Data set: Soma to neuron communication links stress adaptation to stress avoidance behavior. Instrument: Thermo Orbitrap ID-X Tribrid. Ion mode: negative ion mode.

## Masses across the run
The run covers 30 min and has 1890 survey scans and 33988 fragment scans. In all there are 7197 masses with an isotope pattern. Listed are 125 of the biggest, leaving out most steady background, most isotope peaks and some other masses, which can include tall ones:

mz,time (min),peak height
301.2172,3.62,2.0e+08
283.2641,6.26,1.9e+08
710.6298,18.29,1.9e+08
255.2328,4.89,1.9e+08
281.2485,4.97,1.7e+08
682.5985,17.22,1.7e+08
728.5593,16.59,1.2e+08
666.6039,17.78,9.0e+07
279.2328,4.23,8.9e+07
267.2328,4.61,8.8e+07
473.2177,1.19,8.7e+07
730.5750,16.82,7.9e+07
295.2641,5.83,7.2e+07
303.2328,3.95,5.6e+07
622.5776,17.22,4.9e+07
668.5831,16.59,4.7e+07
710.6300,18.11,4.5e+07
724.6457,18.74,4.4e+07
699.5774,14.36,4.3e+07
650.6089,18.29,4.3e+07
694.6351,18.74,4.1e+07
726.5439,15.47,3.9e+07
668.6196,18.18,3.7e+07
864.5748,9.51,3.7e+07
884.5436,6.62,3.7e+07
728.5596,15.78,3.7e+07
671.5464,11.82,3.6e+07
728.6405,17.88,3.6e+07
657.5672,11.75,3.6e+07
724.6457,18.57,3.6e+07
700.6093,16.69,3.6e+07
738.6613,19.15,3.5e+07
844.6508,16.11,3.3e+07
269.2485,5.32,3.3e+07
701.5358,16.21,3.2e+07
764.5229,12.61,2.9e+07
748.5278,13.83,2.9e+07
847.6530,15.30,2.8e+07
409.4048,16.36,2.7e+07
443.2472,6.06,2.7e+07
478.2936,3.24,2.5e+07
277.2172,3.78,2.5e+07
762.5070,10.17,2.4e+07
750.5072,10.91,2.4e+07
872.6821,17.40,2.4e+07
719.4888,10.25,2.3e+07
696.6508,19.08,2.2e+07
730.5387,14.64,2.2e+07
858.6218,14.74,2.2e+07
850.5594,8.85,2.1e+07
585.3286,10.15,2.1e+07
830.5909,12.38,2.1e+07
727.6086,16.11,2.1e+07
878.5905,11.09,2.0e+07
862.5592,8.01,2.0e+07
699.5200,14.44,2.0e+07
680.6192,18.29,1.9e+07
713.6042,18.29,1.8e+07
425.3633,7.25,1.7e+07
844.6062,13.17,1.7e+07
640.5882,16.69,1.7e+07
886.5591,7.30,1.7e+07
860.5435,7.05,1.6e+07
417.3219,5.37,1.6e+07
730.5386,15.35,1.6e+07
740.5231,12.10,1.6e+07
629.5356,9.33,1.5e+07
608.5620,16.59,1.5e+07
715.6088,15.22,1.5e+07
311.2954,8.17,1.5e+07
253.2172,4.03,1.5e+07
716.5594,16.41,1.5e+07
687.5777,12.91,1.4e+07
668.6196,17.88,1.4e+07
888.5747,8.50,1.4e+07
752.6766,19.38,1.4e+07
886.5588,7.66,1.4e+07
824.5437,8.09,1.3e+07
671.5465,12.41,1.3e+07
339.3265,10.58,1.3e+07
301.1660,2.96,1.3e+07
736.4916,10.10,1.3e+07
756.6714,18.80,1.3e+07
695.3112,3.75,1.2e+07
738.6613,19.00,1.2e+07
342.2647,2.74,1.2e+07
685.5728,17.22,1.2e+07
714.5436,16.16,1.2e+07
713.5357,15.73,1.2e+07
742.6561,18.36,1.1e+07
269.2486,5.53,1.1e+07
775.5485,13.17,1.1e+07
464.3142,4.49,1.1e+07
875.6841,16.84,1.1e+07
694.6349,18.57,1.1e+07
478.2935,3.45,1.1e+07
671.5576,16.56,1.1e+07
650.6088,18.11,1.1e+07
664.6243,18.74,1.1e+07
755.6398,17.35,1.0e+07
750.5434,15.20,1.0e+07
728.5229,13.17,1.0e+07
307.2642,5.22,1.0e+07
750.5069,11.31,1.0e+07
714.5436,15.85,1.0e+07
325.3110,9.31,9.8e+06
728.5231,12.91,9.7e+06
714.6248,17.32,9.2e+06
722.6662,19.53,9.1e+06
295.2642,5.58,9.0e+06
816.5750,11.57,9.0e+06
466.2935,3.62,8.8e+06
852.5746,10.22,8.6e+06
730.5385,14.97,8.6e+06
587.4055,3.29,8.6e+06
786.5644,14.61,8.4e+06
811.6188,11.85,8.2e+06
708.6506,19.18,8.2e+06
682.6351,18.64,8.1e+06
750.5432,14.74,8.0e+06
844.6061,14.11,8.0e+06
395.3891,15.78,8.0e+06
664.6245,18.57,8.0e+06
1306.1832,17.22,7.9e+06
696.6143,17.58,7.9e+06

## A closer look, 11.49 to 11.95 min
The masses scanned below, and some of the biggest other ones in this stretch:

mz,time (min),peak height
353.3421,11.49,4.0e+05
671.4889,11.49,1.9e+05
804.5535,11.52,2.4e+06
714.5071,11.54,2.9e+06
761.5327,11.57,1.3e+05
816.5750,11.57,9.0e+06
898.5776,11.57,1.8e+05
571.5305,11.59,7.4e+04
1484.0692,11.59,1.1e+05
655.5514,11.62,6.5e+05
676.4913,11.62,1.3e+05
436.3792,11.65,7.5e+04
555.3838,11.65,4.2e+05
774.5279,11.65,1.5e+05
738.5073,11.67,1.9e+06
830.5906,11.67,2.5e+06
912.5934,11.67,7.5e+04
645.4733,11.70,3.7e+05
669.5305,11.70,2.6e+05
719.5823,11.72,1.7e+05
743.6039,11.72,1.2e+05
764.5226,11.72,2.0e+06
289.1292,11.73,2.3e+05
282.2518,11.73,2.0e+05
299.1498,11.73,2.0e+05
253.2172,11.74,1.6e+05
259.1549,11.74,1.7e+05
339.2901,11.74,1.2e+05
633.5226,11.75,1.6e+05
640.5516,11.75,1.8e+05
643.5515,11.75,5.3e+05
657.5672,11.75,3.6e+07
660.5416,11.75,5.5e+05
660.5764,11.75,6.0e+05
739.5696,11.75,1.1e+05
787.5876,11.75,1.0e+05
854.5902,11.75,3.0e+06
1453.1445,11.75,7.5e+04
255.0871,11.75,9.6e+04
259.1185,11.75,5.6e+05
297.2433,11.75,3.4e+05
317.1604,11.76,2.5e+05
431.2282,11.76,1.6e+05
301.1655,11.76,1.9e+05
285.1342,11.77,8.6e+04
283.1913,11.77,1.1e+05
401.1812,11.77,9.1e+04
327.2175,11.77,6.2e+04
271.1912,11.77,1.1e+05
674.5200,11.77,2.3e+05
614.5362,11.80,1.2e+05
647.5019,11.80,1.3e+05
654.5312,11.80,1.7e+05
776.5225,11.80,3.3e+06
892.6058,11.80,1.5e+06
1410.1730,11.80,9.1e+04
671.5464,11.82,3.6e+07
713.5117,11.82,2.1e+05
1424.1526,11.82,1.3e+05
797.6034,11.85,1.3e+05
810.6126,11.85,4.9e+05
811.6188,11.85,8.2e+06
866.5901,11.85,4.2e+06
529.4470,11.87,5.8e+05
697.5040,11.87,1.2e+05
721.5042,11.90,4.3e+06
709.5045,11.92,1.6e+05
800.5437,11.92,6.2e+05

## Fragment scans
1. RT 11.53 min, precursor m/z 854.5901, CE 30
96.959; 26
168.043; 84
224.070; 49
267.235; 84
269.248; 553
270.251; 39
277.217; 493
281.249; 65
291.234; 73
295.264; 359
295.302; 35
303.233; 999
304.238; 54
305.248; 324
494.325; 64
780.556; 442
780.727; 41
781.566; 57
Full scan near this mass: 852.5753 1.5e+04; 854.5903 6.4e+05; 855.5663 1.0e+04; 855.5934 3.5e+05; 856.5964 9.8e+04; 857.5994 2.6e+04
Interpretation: [M+CH3COO]- of PC 37:4, C45H82NO8P (rule-based lipid annotation).
Peaks: 780.556 = C44H79NO8P- (loss of C3H6O2); 494.325 = C24H49NO7P-; 305.248 = C20H33O2-; 303.233 = C20H31O2-; 295.264 = C19H35O2-; 281.249 = C18H33O2-; 277.217 = C18H29O2-; 269.248 = C17H33O2-; 224.070 = C7H15NO5P-; 168.043 = C4H11NO4P-

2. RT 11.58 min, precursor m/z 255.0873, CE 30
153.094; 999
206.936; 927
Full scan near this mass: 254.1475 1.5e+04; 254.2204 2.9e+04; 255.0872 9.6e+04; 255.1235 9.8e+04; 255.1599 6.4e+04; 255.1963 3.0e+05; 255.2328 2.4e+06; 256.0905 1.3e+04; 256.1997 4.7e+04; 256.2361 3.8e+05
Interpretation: Ion formula probably C12H15O6-. This scan alone may not settle the call. The spectrum may be mixed.

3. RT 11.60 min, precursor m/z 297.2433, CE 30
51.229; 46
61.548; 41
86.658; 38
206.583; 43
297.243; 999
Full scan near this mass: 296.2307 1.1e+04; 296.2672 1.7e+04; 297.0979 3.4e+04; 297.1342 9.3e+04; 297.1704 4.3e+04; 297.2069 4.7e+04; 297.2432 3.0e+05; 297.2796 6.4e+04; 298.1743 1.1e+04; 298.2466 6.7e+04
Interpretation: Ion formula probably C18H33O3-. This scan alone may not settle the call.

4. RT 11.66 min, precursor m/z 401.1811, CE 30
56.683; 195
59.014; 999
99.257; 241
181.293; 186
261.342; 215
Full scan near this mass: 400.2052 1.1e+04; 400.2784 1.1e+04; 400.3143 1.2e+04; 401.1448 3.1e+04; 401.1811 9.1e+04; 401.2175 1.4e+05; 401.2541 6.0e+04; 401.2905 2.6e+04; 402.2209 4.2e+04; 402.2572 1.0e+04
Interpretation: Ion formula probably C19H29O9-. This scan alone may not settle the call. Estimated probability 0.86. The spectrum may be mixed.
Peaks: 59.014 = C2H3O2-

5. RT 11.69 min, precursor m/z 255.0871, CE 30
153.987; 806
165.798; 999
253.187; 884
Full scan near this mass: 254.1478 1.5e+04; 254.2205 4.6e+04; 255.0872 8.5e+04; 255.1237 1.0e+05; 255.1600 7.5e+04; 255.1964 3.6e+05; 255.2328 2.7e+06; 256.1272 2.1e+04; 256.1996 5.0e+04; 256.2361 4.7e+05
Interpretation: Ion formula probably C12H15O6-. This scan alone may not settle the call. The spectrum may be mixed.

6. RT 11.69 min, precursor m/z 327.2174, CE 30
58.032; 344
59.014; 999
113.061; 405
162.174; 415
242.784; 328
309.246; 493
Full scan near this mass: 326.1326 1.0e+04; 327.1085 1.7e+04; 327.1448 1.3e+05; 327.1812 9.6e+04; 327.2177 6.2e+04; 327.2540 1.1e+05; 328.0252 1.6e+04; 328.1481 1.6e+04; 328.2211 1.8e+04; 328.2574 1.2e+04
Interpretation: Ion formula probably C18H31O5-. This scan alone may not settle the call. The spectrum may be mixed.

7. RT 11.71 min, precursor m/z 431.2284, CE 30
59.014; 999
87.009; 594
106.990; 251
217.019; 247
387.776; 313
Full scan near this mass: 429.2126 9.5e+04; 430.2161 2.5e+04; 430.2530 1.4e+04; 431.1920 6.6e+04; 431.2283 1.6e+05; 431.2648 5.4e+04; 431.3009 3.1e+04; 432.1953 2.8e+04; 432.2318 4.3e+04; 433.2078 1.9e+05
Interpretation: The ion is C21H35O9-. This scan alone may not settle the call. Estimated probability 0.95.
Peaks: 87.009 = C3H3O3-; 59.014 = C2H3O2-

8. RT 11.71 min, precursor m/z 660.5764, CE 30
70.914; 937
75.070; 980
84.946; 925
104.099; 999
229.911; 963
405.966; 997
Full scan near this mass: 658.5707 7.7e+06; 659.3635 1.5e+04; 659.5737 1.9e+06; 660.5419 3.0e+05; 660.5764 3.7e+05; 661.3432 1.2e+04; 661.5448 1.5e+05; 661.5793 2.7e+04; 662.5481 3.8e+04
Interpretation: Reads as inorganic or metal-containing ion. Estimated probability 0.65.

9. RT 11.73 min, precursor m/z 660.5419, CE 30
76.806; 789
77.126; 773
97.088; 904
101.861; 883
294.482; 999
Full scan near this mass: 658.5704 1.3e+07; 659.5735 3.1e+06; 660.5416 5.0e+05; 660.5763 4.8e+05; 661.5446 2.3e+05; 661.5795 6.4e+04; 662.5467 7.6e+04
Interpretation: The ion is C37H74NO8-. This ion alone may not settle the call. Some main peaks are unassigned, so the spectrum may be mixed.

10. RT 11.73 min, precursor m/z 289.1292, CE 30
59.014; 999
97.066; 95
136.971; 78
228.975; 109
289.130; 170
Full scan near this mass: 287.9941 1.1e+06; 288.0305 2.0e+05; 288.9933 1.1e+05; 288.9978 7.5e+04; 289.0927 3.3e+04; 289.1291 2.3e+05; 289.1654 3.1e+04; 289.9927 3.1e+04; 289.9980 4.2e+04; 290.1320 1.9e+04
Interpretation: The ion is C13H21O7-. Estimated probability 0.97.
Peaks: 289.130 = C13H21O7- precursor; 97.066 = C6H9O- (loss of C7H12O6); 59.014 = C2H3O2-

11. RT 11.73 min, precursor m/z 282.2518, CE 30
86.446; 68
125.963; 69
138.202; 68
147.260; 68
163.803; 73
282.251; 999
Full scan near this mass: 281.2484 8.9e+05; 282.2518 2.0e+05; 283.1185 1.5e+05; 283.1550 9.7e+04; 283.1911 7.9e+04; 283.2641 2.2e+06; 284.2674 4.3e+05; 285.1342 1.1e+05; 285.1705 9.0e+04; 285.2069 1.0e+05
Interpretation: Ion formula probably C18H33O2-. The selected precursor is its M+1 isotope peak.

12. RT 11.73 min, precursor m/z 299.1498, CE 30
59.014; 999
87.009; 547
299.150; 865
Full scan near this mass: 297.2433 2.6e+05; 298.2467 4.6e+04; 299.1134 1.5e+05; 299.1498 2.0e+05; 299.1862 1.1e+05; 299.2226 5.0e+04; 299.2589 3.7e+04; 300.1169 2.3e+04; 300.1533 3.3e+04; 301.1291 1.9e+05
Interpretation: Ion formula probably C15H23O6-. Estimated probability 0.66. The spectrum may be mixed.
Peaks: 299.150 = C15H23O6- precursor; 87.009 = C3H3O3-; 59.014 = C2H3O2-

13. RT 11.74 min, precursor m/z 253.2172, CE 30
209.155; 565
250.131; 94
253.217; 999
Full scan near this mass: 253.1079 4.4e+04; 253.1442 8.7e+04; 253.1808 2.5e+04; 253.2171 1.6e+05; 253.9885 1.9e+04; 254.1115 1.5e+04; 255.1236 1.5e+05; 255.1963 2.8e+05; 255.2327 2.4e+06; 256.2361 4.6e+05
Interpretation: Likely formula C16H30O2 ([M-H]-, ion C16H29O2-). This scan alone may not settle the call. Estimated probability 0.76. The spectrum may be mixed.
Peaks: 253.217 = C16H29O2- precursor; 209.155 = C13H21O2- (loss of C3H8)

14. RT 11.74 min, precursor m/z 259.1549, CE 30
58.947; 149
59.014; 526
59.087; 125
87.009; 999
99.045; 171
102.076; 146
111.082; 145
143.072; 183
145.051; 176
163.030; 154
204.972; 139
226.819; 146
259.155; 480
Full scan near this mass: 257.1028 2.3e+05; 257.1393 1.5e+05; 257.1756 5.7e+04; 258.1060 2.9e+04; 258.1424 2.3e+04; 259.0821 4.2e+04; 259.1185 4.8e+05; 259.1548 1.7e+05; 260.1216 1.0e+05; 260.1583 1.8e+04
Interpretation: The ion is C13H23O5-. Estimated probability 1.00.
Peaks: 259.155 = C13H23O5- precursor; 145.051 = C6H9O4- (loss of C7H14O); 143.072 = C7H11O3- (loss of C6H12O2); 111.082 = C7H11O- (loss of C6H12O4); 99.045 = C5H7O2- (loss of C8H16O3); 87.009 = C3H3O3- (loss of C10H20O2); 59.087 = C4H11-; 59.014 = C2H3O2-

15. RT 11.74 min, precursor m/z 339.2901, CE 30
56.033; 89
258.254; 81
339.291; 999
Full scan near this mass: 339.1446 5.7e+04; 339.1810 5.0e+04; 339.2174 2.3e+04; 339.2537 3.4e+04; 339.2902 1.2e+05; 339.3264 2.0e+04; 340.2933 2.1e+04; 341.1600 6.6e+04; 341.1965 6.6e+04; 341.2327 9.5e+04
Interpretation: Ion formula probably C21H39O3-. This scan alone may not settle the call. The spectrum may be mixed.

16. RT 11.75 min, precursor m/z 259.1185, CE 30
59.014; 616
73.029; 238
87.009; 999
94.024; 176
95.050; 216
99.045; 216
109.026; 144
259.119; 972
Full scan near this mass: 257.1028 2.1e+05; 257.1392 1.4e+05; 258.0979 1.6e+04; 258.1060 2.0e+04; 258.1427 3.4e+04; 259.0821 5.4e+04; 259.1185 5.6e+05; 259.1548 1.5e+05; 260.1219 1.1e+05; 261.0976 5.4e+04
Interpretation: The ion is C12H19O6-. Estimated probability 1.00.
Peaks: 259.119 = C12H19O6- precursor; 99.045 = C5H7O2- (loss of C7H12O4); 95.050 = C6H7O- (loss of C6H12O5); 87.009 = C3H3O3- (loss of C9H16O3); 73.029 = C3H5O2- (loss of C9H14O4); 59.014 = C2H3O2-

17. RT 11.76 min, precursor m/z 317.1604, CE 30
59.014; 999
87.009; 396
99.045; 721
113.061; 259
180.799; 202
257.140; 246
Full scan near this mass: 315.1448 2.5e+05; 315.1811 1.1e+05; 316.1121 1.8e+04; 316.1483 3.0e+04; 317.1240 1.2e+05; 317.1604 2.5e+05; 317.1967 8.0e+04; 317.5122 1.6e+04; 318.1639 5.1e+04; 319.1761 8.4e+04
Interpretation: The ion is C15H25O7-. Estimated probability 0.92.
Peaks: 257.140 = C13H21O5- (loss of C2H4O2); 113.061 = C6H9O2-; 99.045 = C5H7O2-; 87.009 = C3H3O3-; 59.014 = C2H3O2-

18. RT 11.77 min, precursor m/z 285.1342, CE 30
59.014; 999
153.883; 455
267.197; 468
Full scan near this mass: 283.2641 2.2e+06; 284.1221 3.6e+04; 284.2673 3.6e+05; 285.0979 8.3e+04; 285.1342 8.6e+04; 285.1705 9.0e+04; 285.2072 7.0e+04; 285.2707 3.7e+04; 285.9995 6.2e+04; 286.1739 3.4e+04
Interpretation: Ion formula probably C14H21O6-. This scan alone may not settle the call. Estimated probability 0.86. The spectrum may be mixed.
Candidates for C14H22O6 [M-H]-, with the chance of each: 2-(3,7-dimethylocta-2,6-dienoxy)-3-hydroxybutanedioic acid, CC(C)=CCCC(C)=CCOC(C(=O)O)C(O)C(=O)O 15%; none of these 85%
Peaks: 59.014 = C2H3O2-

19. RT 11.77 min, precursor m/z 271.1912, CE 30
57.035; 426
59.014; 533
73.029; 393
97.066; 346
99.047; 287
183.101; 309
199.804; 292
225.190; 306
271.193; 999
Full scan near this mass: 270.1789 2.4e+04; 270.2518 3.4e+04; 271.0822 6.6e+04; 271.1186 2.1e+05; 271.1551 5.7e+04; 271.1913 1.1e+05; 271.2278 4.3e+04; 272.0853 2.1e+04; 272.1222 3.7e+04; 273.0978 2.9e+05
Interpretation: The ion is C15H27O4-. Estimated probability 0.99.
Peaks: 271.193 = C15H27O4- precursor; 97.066 = C6H9O- (loss of C9H18O3); 73.029 = C3H5O2- (loss of C12H22O2); 59.014 = C2H3O2-; 57.035 = C3H5O-

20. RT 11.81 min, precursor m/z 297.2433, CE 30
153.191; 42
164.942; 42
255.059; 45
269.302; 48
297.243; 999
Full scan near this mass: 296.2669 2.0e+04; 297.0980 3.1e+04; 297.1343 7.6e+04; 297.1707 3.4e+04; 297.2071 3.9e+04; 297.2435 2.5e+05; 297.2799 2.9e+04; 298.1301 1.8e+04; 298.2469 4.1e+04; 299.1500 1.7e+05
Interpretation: Ion formula probably C18H33O3-.

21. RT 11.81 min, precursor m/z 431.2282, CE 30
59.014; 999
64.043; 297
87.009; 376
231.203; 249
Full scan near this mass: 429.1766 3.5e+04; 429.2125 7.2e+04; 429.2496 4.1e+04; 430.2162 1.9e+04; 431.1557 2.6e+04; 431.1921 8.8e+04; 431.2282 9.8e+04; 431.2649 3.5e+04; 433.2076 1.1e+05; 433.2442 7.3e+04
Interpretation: The ion is C21H35O9-. This scan alone may not settle the call. Estimated probability 0.93. The spectrum may be mixed.
Peaks: 87.009 = C3H3O3-; 59.014 = C2H3O2-

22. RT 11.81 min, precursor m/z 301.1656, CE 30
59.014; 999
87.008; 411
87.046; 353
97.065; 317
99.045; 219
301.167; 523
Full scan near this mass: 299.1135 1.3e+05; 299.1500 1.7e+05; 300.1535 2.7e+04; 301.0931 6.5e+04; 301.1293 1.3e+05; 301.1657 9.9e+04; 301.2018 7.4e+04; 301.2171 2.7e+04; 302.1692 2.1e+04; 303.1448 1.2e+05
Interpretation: The ion is C15H25O6-. Estimated probability 0.99.
Peaks: 301.167 = C15H25O6- precursor; 99.045 = C5H7O2-; 97.065 = C6H9O-; 87.046 = C4H7O2-; 87.008 = C3H3O3-; 59.014 = C2H3O2-

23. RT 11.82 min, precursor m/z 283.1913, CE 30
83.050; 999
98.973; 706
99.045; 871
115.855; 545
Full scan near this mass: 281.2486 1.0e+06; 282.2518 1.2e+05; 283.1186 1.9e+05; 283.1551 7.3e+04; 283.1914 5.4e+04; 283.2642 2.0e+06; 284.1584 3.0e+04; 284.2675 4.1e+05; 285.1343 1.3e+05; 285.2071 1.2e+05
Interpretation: The ion is C16H27O4-. Estimated probability 0.92.
Candidates for C16H28O4 [M-H]-, with the chance of each: CC1CCC(C(C)C)C(OC(=O)C(C)(C)CC(=O)O)C1 18%; none of these 82%
Peaks: 99.045 = C5H7O2- (loss of C11H20O2); 83.050 = C5H7O-

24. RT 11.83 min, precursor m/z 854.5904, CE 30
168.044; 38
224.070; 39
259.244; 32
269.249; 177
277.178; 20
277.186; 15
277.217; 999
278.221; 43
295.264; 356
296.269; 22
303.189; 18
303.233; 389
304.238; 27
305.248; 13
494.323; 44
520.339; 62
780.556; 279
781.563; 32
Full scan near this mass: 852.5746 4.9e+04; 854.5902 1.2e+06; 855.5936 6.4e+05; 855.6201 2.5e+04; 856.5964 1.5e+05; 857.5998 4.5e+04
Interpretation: Fragments are those of a phosphatidylcholine. Mass fits PC 37:4, C45H82NO8P, as [M+CH3COO]-.
Peaks: 780.556 = C44H79NO8P- (loss of C3H6O2); 303.233 = C20H31O2-; 295.264 = C19H35O2-; 277.217 = C18H29O2-; 269.249 = C17H33O2-

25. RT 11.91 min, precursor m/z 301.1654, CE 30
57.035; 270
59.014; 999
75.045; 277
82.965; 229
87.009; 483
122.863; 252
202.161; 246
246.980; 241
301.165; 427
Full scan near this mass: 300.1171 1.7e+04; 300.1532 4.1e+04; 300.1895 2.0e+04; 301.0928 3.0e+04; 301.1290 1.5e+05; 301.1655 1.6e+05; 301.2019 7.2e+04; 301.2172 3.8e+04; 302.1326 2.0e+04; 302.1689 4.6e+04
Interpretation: The ion is C15H25O6-. Estimated probability 0.95.
Peaks: 301.165 = C15H25O6- precursor; 87.009 = C3H3O3-; 75.045 = C3H7O2-; 59.014 = C2H3O2-; 57.035 = C3H5O-

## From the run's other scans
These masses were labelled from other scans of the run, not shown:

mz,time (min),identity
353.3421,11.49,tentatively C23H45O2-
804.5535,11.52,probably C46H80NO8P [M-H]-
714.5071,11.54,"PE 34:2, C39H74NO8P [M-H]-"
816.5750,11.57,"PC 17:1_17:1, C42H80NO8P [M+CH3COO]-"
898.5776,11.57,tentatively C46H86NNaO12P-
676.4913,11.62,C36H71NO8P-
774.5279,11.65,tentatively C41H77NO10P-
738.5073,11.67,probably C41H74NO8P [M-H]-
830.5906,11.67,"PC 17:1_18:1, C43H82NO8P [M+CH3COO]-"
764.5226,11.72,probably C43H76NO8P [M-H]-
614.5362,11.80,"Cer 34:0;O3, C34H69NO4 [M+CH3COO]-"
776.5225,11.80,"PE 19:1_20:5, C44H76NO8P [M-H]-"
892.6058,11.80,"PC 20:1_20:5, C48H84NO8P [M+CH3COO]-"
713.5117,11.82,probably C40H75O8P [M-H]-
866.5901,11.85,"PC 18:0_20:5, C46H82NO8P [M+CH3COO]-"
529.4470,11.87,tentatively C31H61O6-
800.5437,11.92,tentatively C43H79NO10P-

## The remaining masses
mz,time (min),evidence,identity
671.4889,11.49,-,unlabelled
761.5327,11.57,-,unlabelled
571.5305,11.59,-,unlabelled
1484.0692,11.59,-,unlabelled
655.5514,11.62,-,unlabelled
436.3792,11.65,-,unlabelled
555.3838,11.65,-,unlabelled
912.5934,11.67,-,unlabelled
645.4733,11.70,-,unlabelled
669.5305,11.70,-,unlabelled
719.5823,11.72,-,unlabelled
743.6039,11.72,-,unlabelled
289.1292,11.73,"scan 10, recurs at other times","C13H21O7- (perhaps background, or a peak's tail)"
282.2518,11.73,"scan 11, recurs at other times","perhaps an isotope peak of C18H33O2- (perhaps background, or a peak's tail)"
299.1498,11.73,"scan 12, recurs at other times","tentatively C15H23O6- (the spectrum may be mixed) (perhaps background, or a peak's tail)"
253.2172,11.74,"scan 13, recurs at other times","probably C16H30O2 [M-H]- (the spectrum may be mixed) (perhaps background, or a peak's tail)"
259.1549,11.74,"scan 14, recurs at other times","C13H23O5- (perhaps background, or a peak's tail)"
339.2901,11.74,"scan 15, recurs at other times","tentatively C21H39O3- (the spectrum may be mixed) (perhaps background, or a peak's tail)"
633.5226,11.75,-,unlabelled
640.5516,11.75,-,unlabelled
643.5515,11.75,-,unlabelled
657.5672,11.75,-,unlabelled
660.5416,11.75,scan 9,probably C37H74NO8- (the spectrum may be mixed)
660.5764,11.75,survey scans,probably an isotope peak of 657.5672
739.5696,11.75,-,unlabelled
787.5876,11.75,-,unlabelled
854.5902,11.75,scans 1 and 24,"PC 37:4, C45H82NO8P [M+CH3COO]-"
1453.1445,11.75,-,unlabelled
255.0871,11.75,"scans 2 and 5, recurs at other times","tentatively C12H15O6- (the spectrum may be mixed) (perhaps background, or a peak's tail)"
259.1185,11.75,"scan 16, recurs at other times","C12H19O6- (perhaps background, or a peak's tail)"
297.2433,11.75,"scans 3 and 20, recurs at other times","tentatively C18H33O3- (perhaps background, or a peak's tail)"
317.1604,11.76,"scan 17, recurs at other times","C15H25O7- (perhaps background, or a peak's tail)"
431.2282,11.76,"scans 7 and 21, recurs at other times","probably C21H35O9- (perhaps background, or a peak's tail)"
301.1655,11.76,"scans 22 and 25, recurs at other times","C15H25O6- (perhaps background, or a peak's tail)"
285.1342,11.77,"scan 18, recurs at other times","tentatively C14H21O6- (the spectrum may be mixed) (perhaps background, or a peak's tail)"
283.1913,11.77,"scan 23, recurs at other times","C16H27O4- (perhaps background, or a peak's tail)"
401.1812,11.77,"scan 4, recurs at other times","tentatively C19H29O9- (the spectrum may be mixed) (perhaps background, or a peak's tail)"
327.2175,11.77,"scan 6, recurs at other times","tentatively C18H31O5- (the spectrum may be mixed) (perhaps background, or a peak's tail)"
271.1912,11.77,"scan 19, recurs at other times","C15H27O4- (perhaps background, or a peak's tail)"
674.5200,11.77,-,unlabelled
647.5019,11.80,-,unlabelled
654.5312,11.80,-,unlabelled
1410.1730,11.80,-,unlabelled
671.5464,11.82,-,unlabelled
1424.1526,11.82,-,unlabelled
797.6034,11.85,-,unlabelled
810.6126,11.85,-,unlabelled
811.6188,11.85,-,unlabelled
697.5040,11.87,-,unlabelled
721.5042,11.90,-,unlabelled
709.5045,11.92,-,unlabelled